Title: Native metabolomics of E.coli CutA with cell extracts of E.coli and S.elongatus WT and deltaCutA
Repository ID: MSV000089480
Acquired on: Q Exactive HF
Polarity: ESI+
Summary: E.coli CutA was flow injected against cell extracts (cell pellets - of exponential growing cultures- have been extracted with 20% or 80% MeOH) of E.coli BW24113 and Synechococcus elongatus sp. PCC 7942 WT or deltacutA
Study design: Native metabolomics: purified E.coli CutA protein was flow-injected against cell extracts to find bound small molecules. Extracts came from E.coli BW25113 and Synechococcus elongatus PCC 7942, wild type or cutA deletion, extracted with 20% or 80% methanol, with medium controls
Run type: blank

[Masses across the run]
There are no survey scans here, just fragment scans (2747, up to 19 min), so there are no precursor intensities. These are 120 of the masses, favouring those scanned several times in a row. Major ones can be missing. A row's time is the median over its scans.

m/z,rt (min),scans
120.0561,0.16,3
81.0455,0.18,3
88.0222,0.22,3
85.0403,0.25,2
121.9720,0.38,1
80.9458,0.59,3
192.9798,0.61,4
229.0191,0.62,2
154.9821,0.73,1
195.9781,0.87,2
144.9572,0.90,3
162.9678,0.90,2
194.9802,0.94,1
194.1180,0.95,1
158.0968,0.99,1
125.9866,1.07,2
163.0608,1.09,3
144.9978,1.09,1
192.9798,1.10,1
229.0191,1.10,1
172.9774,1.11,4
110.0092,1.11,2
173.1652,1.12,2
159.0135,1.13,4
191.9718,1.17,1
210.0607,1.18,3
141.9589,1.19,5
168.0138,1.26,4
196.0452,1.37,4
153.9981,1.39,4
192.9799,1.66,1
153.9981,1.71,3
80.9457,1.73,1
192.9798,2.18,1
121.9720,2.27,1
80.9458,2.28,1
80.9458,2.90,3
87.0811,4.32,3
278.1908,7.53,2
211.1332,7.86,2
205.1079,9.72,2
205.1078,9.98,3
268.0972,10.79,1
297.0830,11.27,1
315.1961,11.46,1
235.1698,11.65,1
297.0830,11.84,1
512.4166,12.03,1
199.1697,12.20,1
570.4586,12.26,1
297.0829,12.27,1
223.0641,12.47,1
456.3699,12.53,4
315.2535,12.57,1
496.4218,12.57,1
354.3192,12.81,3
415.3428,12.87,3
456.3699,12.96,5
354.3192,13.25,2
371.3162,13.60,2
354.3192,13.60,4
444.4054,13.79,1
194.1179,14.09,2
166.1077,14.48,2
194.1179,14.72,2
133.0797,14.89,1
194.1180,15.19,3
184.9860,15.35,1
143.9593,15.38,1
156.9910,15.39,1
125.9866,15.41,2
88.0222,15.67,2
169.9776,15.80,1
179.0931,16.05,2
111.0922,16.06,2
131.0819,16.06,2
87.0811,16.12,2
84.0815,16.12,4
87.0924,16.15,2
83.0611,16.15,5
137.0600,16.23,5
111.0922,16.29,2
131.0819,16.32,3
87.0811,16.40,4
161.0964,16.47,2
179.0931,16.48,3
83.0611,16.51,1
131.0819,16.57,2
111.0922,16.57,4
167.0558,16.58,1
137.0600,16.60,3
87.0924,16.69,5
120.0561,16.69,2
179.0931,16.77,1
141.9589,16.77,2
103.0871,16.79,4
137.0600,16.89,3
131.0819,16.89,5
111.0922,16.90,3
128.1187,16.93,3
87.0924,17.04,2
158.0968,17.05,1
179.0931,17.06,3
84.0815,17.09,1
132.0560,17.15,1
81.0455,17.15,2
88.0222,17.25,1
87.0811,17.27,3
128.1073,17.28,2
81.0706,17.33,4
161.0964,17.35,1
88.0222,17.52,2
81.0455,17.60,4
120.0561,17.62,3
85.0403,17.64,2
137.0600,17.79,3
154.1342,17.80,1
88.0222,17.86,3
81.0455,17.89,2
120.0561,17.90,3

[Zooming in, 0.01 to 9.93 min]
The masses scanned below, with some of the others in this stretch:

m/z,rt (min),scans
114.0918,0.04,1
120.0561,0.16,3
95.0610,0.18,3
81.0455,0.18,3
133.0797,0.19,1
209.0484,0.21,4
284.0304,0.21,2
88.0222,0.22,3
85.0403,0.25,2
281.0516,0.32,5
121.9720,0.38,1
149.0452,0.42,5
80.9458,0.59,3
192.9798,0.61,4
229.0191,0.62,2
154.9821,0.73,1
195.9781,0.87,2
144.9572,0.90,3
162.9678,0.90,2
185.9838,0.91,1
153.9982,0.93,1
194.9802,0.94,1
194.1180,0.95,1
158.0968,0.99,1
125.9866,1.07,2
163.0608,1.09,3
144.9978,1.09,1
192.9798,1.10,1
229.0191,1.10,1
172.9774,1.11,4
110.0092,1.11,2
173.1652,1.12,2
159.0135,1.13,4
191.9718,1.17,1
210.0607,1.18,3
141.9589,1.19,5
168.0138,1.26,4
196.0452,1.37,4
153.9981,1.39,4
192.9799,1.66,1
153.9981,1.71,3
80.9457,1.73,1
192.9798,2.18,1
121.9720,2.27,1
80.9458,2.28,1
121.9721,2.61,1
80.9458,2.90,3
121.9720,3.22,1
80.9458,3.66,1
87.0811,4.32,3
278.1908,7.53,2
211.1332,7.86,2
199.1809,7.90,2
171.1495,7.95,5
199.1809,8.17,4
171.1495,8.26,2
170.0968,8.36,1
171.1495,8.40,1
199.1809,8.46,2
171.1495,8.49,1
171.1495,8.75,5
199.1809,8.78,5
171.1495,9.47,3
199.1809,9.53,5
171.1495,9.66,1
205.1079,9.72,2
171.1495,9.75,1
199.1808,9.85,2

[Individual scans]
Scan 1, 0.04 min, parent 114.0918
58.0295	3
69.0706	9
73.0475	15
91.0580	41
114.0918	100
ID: Composition C6H12NO+; not identified further.

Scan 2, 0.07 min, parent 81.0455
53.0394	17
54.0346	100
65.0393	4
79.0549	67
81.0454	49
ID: C4H5N2+; most likely C4H4N2 as [M+H]+. No structure assigned.
Peaks: 54.0346 = C3H4N+ | 81.0454 = precursor
Possible structures for C4H4N2 [M+H]+ (probability): Pyrazine, c1cnccn1 (0.15) | Pyrimidine, c1cncnc1 (0.15) | Pyridazine, c1ccnnc1 (0.05) | something else (0.65)

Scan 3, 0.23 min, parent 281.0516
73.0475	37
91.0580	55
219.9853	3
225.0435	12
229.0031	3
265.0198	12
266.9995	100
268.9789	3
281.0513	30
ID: Likely siloxane background ion.

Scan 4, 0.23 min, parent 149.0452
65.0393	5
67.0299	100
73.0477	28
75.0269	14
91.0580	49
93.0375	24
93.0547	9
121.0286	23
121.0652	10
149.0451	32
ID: Small ions: 93.0547 C3H9O3+.

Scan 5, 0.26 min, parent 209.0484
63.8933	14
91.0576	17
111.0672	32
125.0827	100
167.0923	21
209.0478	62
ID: Likely siloxane background ion. This scan alone may not settle the call.

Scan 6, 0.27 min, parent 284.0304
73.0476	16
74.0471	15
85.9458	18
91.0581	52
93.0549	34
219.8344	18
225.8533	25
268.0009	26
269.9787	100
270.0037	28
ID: Likely inorganic or metal-containing ion. This scan alone may not settle the call.

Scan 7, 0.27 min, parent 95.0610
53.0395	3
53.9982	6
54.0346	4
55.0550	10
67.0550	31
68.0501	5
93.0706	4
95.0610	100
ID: C5H7N2+; most likely C5H6N2 as [M+H]+. No structure assigned.

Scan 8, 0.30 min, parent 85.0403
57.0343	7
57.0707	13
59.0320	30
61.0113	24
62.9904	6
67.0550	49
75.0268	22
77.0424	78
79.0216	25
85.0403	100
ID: Unassigned.

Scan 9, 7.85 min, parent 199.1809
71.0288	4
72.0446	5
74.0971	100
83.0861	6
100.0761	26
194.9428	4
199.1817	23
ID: C11H23N2O+; most likely C11H22N2O as [M+H]+. No structure assigned. Likely class: Organic carbonic acids and derivatives.
Peaks: 72.0446 = C3H6NO+ | 74.0971 = C4H12N+ | 83.0861 = C6H11+ | 100.0761 = C5H10NO+ | 199.1817 = precursor
Possible structures for C11H22N2O [M+H]+ (probability): 3-cyclohexyl-1,1-diethylurea, CCN(CC)C(=O)NC1CCCCC1 (0.20) | something else (0.80)

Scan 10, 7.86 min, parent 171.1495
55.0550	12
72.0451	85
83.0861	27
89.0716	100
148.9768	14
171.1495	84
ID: C9H19N2O+; most likely C9H18N2O as [M+H]+. No structure assigned.
Peaks: 55.0550 = C4H7+ | 72.0451 = C3H6NO+ | 83.0861 = C6H11+ | 89.0716 = C3H9N2O+ | 171.1495 = precursor
Possible structures for C9H18N2O [M+H]+ (probability): 3-Cyclohexyl-1,1-dimethylurea, CN(C)C(=O)NC1CCCCC1 (0.28) | something else (0.72)

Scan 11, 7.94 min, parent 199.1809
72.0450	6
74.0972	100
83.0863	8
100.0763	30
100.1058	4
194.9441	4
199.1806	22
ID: C11H23N2O+; most likely C11H22N2O as [M+H]+. No structure assigned. Likely class: Organic carbonic acids and derivatives.
Peaks: 72.0450 = C3H6NO+ | 74.0972 = C4H12N+ | 83.0863 = C6H11+ | 100.0763 = C5H10NO+ | 199.1806 = precursor
Possible structures for C11H22N2O [M+H]+ (probability): 3-cyclohexyl-1,1-diethylurea, CCN(CC)C(=O)NC1CCCCC1 (0.20) | something else (0.80)

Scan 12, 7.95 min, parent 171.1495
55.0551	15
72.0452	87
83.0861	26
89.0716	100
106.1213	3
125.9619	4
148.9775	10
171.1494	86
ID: C9H19N2O+; most likely C9H18N2O as [M+H]+. No structure assigned.
Peaks: 55.0551 = C4H7+ | 72.0452 = C3H6NO+ | 83.0861 = C6H11+ | 89.0716 = C3H9N2O+ | 171.1494 = precursor
Possible structures for C9H18N2O [M+H]+ (probability): 3-Cyclohexyl-1,1-dimethylurea, CN(C)C(=O)NC1CCCCC1 (0.28) | something else (0.72)

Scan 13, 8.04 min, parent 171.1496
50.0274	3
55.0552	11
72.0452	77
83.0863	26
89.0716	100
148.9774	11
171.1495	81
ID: C9H19N2O+; most likely C9H18N2O as [M+H]+. No structure assigned.
Peaks: 55.0552 = C4H7+ | 72.0452 = C3H6NO+ | 83.0863 = C6H11+ | 89.0716 = C3H9N2O+ | 171.1495 = precursor
Possible structures for C9H18N2O [M+H]+ (probability): 3-Cyclohexyl-1,1-dimethylurea, CN(C)C(=O)NC1CCCCC1 (0.28) | something else (0.72)

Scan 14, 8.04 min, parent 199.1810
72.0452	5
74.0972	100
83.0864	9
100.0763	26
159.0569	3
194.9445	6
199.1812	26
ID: C11H23N2O+; most likely C11H22N2O as [M+H]+. No structure assigned. Likely class: Organic carbonic acids and derivatives.
Peaks: 72.0452 = C3H6NO+ | 74.0972 = C4H12N+ | 83.0864 = C6H11+ | 100.0763 = C5H10NO+ | 199.1812 = precursor
Possible structures for C11H22N2O [M+H]+ (probability): 3-cyclohexyl-1,1-diethylurea, CCN(CC)C(=O)NC1CCCCC1 (0.20) | something else (0.80)

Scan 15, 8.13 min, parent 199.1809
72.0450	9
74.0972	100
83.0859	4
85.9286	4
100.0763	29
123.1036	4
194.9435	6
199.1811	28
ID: C11H23N2O+; most likely C11H22N2O as [M+H]+. No structure assigned. Likely class: Organic carbonic acids and derivatives.
Peaks: 72.0450 = C3H6NO+ | 74.0972 = C4H12N+ | 83.0859 = C6H11+ | 100.0763 = C5H10NO+ | 199.1811 = precursor
Possible structures for C11H22N2O [M+H]+ (probability): 3-cyclohexyl-1,1-diethylurea, CCN(CC)C(=O)NC1CCCCC1 (0.20) | something else (0.80)

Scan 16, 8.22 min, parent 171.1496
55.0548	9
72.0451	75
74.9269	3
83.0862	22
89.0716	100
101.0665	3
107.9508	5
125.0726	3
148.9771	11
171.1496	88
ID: C9H19N2O+; most likely C9H18N2O as [M+H]+. No structure assigned.
Peaks: 55.0548 = C4H7+ | 72.0451 = C3H6NO+ | 83.0862 = C6H11+ | 89.0716 = C3H9N2O+ | 171.1496 = precursor
Possible structures for C9H18N2O [M+H]+ (probability): 3-Cyclohexyl-1,1-dimethylurea, CN(C)C(=O)NC1CCCCC1 (0.28) | something else (0.72)

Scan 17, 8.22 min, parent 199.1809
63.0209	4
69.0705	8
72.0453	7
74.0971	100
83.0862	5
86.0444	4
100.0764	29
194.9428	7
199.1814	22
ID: C11H23N2O+; most likely C11H22N2O as [M+H]+. No structure assigned. Likely class: Organic carbonic acids and derivatives.
Peaks: 69.0705 = C5H9+ | 72.0453 = C3H6NO+ | 74.0971 = C4H12N+ | 83.0862 = C6H11+ | 100.0764 = C5H10NO+ | 199.1814 = precursor
Possible structures for C11H22N2O [M+H]+ (probability): 3-cyclohexyl-1,1-diethylurea, CCN(CC)C(=O)NC1CCCCC1 (0.20) | something else (0.80)

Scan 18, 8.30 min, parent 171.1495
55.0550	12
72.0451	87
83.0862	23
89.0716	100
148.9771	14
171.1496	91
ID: C9H19N2O+; most likely C9H18N2O as [M+H]+. No structure assigned.
Peaks: 55.0550 = C4H7+ | 72.0451 = C3H6NO+ | 83.0862 = C6H11+ | 89.0716 = C3H9N2O+ | 171.1496 = precursor
Possible structures for C9H18N2O [M+H]+ (probability): 3-Cyclohexyl-1,1-dimethylurea, CN(C)C(=O)NC1CCCCC1 (0.28) | something else (0.72)

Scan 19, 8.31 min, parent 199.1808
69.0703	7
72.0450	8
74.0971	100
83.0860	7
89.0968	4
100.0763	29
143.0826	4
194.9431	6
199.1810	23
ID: C11H23N2O+; most likely C11H22N2O as [M+H]+. No structure assigned. Likely class: Organic carbonic acids and derivatives.
Peaks: 69.0703 = C5H9+ | 72.0450 = C3H6NO+ | 74.0971 = C4H12N+ | 83.0860 = C6H11+ | 100.0763 = C5H10NO+ | 199.1810 = precursor
Possible structures for C11H22N2O [M+H]+ (probability): 3-cyclohexyl-1,1-diethylurea, CCN(CC)C(=O)NC1CCCCC1 (0.20) | something else (0.80)

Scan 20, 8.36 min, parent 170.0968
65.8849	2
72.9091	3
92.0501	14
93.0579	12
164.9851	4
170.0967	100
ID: Composition C12H12N+; not identified further. Likely class: Benzene and substituted derivatives.
Peaks: 92.0501 = C6H6N+ | 93.0579 = C6H7N+• | 170.0967 = precursor

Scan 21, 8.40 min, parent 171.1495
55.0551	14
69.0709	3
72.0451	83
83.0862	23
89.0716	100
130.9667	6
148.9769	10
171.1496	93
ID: C9H19N2O+; most likely C9H18N2O as [M+H]+. No structure assigned.
Peaks: 55.0551 = C4H7+ | 72.0451 = C3H6NO+ | 83.0862 = C6H11+ | 89.0716 = C3H9N2O+ | 171.1496 = precursor
Possible structures for C9H18N2O [M+H]+ (probability): 3-Cyclohexyl-1,1-dimethylurea, CN(C)C(=O)NC1CCCCC1 (0.28) | something else (0.72)

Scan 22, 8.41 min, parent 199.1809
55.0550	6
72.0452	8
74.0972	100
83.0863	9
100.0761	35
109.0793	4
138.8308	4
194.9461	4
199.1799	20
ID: C11H23N2O+; most likely C11H22N2O as [M+H]+. No structure assigned. Likely class: Organic carbonic acids and derivatives.
Peaks: 55.0550 = C4H7+ | 72.0452 = C3H6NO+ | 74.0972 = C4H12N+ | 83.0863 = C6H11+ | 100.0761 = C5H10NO+ | 199.1799 = precursor
Possible structures for C11H22N2O [M+H]+ (probability): 3-cyclohexyl-1,1-diethylurea, CCN(CC)C(=O)NC1CCCCC1 (0.20) | something else (0.80)

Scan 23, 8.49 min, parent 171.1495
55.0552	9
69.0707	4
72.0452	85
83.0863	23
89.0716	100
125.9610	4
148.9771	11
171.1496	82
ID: C9H19N2O+; most likely C9H18N2O as [M+H]+. No structure assigned.
Peaks: 55.0552 = C4H7+ | 72.0452 = C3H6NO+ | 83.0863 = C6H11+ | 89.0716 = C3H9N2O+ | 171.1496 = precursor
Possible structures for C9H18N2O [M+H]+ (probability): 3-Cyclohexyl-1,1-dimethylurea, CN(C)C(=O)NC1CCCCC1 (0.28) | something else (0.72)

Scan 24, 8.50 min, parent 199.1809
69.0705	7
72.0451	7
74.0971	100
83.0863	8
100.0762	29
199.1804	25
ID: C11H23N2O+; most likely C11H22N2O as [M+H]+. No structure assigned. Likely class: Organic carbonic acids and derivatives.
Peaks: 69.0705 = C5H9+ | 72.0451 = C3H6NO+ | 74.0971 = C4H12N+ | 83.0863 = C6H11+ | 100.0762 = C5H10NO+ | 199.1804 = precursor
Possible structures for C11H22N2O [M+H]+ (probability): 3-cyclohexyl-1,1-diethylurea, CCN(CC)C(=O)NC1CCCCC1 (0.20) | something else (0.80)

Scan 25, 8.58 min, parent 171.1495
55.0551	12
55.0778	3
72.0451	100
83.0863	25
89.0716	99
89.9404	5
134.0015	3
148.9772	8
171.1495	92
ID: C9H19N2O+; most likely C9H18N2O as [M+H]+. No structure assigned.
Peaks: 55.0551 = C4H7+ | 72.0451 = C3H6NO+ | 83.0863 = C6H11+ | 89.0716 = C3H9N2O+ | 171.1495 = precursor
Possible structures for C9H18N2O [M+H]+ (probability): 3-Cyclohexyl-1,1-dimethylurea, CN(C)C(=O)NC1CCCCC1 (0.28) | something else (0.72)

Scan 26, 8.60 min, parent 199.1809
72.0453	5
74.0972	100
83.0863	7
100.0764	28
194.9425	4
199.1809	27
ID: C11H23N2O+; most likely C11H22N2O as [M+H]+. No structure assigned. Likely class: Organic carbonic acids and derivatives.
Peaks: 72.0453 = C3H6NO+ | 74.0972 = C4H12N+ | 83.0863 = C6H11+ | 100.0764 = C5H10NO+ | 199.1809 = precursor
Possible structures for C11H22N2O [M+H]+ (probability): 3-cyclohexyl-1,1-diethylurea, CCN(CC)C(=O)NC1CCCCC1 (0.20) | something else (0.80)

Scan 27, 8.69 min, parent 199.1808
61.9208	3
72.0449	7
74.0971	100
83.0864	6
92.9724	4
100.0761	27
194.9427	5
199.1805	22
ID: C11H23N2O+; most likely C11H22N2O as [M+H]+. No structure assigned. Likely class: Organic carbonic acids and derivatives.
Peaks: 72.0449 = C3H6NO+ | 74.0971 = C4H12N+ | 83.0864 = C6H11+ | 100.0761 = C5H10NO+ | 199.1805 = precursor
Possible structures for C11H22N2O [M+H]+ (probability): 3-cyclohexyl-1,1-diethylurea, CCN(CC)C(=O)NC1CCCCC1 (0.20) | something else (0.80)

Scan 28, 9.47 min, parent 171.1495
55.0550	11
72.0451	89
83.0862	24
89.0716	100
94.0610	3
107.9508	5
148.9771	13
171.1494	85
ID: C9H19N2O+; most likely C9H18N2O as [M+H]+. No structure assigned.
Peaks: 55.0550 = C4H7+ | 72.0451 = C3H6NO+ | 83.0862 = C6H11+ | 89.0716 = C3H9N2O+ | 171.1494 = precursor
Possible structures for C9H18N2O [M+H]+ (probability): 3-Cyclohexyl-1,1-dimethylurea, CN(C)C(=O)NC1CCCCC1 (0.28) | something else (0.72)

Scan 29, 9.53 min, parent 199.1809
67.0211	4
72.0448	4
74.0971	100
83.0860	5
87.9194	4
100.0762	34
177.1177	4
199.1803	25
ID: C11H23N2O+; most likely C11H22N2O as [M+H]+. No structure assigned. Likely class: Organic carbonic acids and derivatives.
Peaks: 72.0448 = C3H6NO+ | 74.0971 = C4H12N+ | 83.0860 = C6H11+ | 100.0762 = C5H10NO+ | 199.1803 = precursor
Possible structures for C11H22N2O [M+H]+ (probability): 3-cyclohexyl-1,1-diethylurea, CCN(CC)C(=O)NC1CCCCC1 (0.20) | something else (0.80)

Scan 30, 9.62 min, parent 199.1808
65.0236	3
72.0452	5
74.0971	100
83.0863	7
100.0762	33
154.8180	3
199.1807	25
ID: C11H23N2O+; most likely C11H22N2O as [M+H]+. No structure assigned. Likely class: Organic carbonic acids and derivatives.
Peaks: 72.0452 = C3H6NO+ | 74.0971 = C4H12N+ | 83.0863 = C6H11+ | 100.0762 = C5H10NO+ | 199.1807 = precursor
Possible structures for C11H22N2O [M+H]+ (probability): 3-cyclohexyl-1,1-diethylurea, CCN(CC)C(=O)NC1CCCCC1 (0.20) | something else (0.80)

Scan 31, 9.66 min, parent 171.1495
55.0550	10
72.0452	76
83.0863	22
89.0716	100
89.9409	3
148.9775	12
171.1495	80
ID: C9H19N2O+; most likely C9H18N2O as [M+H]+. No structure assigned.
Peaks: 55.0550 = C4H7+ | 72.0452 = C3H6NO+ | 83.0863 = C6H11+ | 89.0716 = C3H9N2O+ | 171.1495 = precursor
Possible structures for C9H18N2O [M+H]+ (probability): 3-Cyclohexyl-1,1-dimethylurea, CN(C)C(=O)NC1CCCCC1 (0.28) | something else (0.72)

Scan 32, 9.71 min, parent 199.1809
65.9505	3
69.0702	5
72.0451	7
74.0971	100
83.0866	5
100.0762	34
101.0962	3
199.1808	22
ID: C11H23N2O+; most likely C11H22N2O as [M+H]+. No structure assigned. Likely class: Organic carbonic acids and derivatives.
Peaks: 69.0702 = C5H9+ | 72.0451 = C3H6NO+ | 74.0971 = C4H12N+ | 83.0866 = C6H11+ | 100.0762 = C5H10NO+ | 199.1808 = precursor
Possible structures for C11H22N2O [M+H]+ (probability): 3-cyclohexyl-1,1-diethylurea, CCN(CC)C(=O)NC1CCCCC1 (0.20) | something else (0.80)

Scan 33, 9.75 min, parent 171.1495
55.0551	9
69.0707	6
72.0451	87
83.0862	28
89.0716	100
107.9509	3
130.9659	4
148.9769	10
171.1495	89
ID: C9H19N2O+; most likely C9H18N2O as [M+H]+. No structure assigned.
Peaks: 55.0551 = C4H7+ | 69.0707 = C5H9+ | 72.0451 = C3H6NO+ | 83.0862 = C6H11+ | 89.0716 = C3H9N2O+ | 171.1495 = precursor
Possible structures for C9H18N2O [M+H]+ (probability): 3-Cyclohexyl-1,1-dimethylurea, CN(C)C(=O)NC1CCCCC1 (0.28) | something else (0.72)

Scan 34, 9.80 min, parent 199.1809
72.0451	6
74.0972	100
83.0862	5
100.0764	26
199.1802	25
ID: C11H23N2O+; most likely C11H22N2O as [M+H]+. No structure assigned. Likely class: Organic carbonic acids and derivatives.
Peaks: 72.0451 = C3H6NO+ | 74.0972 = C4H12N+ | 83.0862 = C6H11+ | 100.0764 = C5H10NO+ | 199.1802 = precursor
Possible structures for C11H22N2O [M+H]+ (probability): 3-cyclohexyl-1,1-diethylurea, CCN(CC)C(=O)NC1CCCCC1 (0.20) | something else (0.80)

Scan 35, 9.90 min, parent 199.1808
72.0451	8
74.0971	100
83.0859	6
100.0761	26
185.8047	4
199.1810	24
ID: C11H23N2O+; most likely C11H22N2O as [M+H]+. No structure assigned. Likely class: Organic carbonic acids and derivatives.
Peaks: 72.0451 = C3H6NO+ | 74.0971 = C4H12N+ | 83.0859 = C6H11+ | 100.0761 = C5H10NO+ | 199.1810 = precursor
Possible structures for C11H22N2O [M+H]+ (probability): 3-cyclohexyl-1,1-diethylurea, CCN(CC)C(=O)NC1CCCCC1 (0.20) | something else (0.80)

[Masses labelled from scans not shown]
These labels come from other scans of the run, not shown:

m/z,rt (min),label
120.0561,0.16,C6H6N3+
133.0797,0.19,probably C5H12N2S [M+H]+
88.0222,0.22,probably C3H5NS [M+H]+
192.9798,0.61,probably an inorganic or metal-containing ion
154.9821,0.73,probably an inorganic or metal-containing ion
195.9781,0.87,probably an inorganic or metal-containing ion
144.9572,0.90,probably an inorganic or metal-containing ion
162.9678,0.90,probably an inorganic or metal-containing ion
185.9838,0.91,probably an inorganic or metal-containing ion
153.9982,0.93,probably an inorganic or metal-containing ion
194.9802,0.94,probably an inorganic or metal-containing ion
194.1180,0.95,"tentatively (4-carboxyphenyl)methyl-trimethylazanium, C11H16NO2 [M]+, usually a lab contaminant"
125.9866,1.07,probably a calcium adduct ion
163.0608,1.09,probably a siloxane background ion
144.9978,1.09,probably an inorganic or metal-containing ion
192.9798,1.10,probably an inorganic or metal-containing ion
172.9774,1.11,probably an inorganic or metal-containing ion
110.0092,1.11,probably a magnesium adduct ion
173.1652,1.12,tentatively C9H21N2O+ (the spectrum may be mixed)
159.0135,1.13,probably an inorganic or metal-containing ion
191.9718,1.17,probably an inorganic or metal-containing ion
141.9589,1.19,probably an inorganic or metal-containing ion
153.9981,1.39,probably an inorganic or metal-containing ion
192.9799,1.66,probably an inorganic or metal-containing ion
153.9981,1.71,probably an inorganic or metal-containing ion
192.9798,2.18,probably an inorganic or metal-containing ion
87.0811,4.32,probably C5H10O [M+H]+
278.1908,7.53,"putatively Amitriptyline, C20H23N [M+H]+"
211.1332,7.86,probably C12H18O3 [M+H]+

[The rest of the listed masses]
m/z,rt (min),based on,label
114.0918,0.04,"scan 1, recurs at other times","probably C6H12NO+ (perhaps background, or a peak's tail)"
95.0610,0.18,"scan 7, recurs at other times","probably C5H6N2 [M+H]+ (perhaps background, or a peak's tail)"
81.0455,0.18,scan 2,probably C4H4N2 [M+H]+
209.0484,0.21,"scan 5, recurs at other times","probably a siloxane background ion (perhaps background, or a peak's tail)"
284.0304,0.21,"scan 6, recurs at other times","probably an inorganic or metal-containing ion (perhaps background, or a peak's tail)"
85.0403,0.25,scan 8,unknown
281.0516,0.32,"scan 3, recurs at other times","probably a siloxane background ion (perhaps background, or a peak's tail)"
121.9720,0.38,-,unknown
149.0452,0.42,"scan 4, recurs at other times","unknown (perhaps background, or a peak's tail)"
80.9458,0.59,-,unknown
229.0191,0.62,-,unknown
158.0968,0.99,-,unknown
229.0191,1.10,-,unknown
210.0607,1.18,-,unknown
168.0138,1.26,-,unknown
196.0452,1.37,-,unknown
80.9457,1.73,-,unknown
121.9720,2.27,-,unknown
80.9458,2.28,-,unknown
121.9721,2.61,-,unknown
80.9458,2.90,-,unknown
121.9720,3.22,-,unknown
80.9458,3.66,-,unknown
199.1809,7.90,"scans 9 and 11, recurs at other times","probably C11H22N2O [M+H]+ (perhaps background, or a peak's tail)"
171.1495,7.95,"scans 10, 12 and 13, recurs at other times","probably C9H18N2O [M+H]+ (perhaps background, or a peak's tail)"
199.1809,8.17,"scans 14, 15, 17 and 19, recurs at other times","probably C11H22N2O [M+H]+ (perhaps background, or a peak's tail)"
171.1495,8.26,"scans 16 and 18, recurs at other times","probably C9H18N2O [M+H]+ (perhaps background, or a peak's tail)"
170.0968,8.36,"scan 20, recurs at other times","C12H12N+ (perhaps background, or a peak's tail)"
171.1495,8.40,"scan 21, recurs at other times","probably C9H18N2O [M+H]+ (perhaps background, or a peak's tail)"
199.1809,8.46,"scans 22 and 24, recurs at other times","probably C11H22N2O [M+H]+ (perhaps background, or a peak's tail)"
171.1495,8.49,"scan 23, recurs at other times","probably C9H18N2O [M+H]+ (perhaps background, or a peak's tail)"
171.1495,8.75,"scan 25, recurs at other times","probably C9H18N2O [M+H]+ (perhaps background, or a peak's tail)"
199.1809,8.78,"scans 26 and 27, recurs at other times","probably C11H22N2O [M+H]+ (perhaps background, or a peak's tail)"
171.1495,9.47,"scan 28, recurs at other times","probably C9H18N2O [M+H]+ (perhaps background, or a peak's tail)"
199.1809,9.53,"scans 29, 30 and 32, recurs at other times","probably C11H22N2O [M+H]+ (perhaps background, or a peak's tail)"
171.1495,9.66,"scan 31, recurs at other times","probably C9H18N2O [M+H]+ (perhaps background, or a peak's tail)"
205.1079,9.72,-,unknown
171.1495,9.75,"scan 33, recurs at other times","probably C9H18N2O [M+H]+ (perhaps background, or a peak's tail)"
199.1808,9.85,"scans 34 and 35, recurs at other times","probably C11H22N2O [M+H]+ (perhaps background, or a peak's tail)"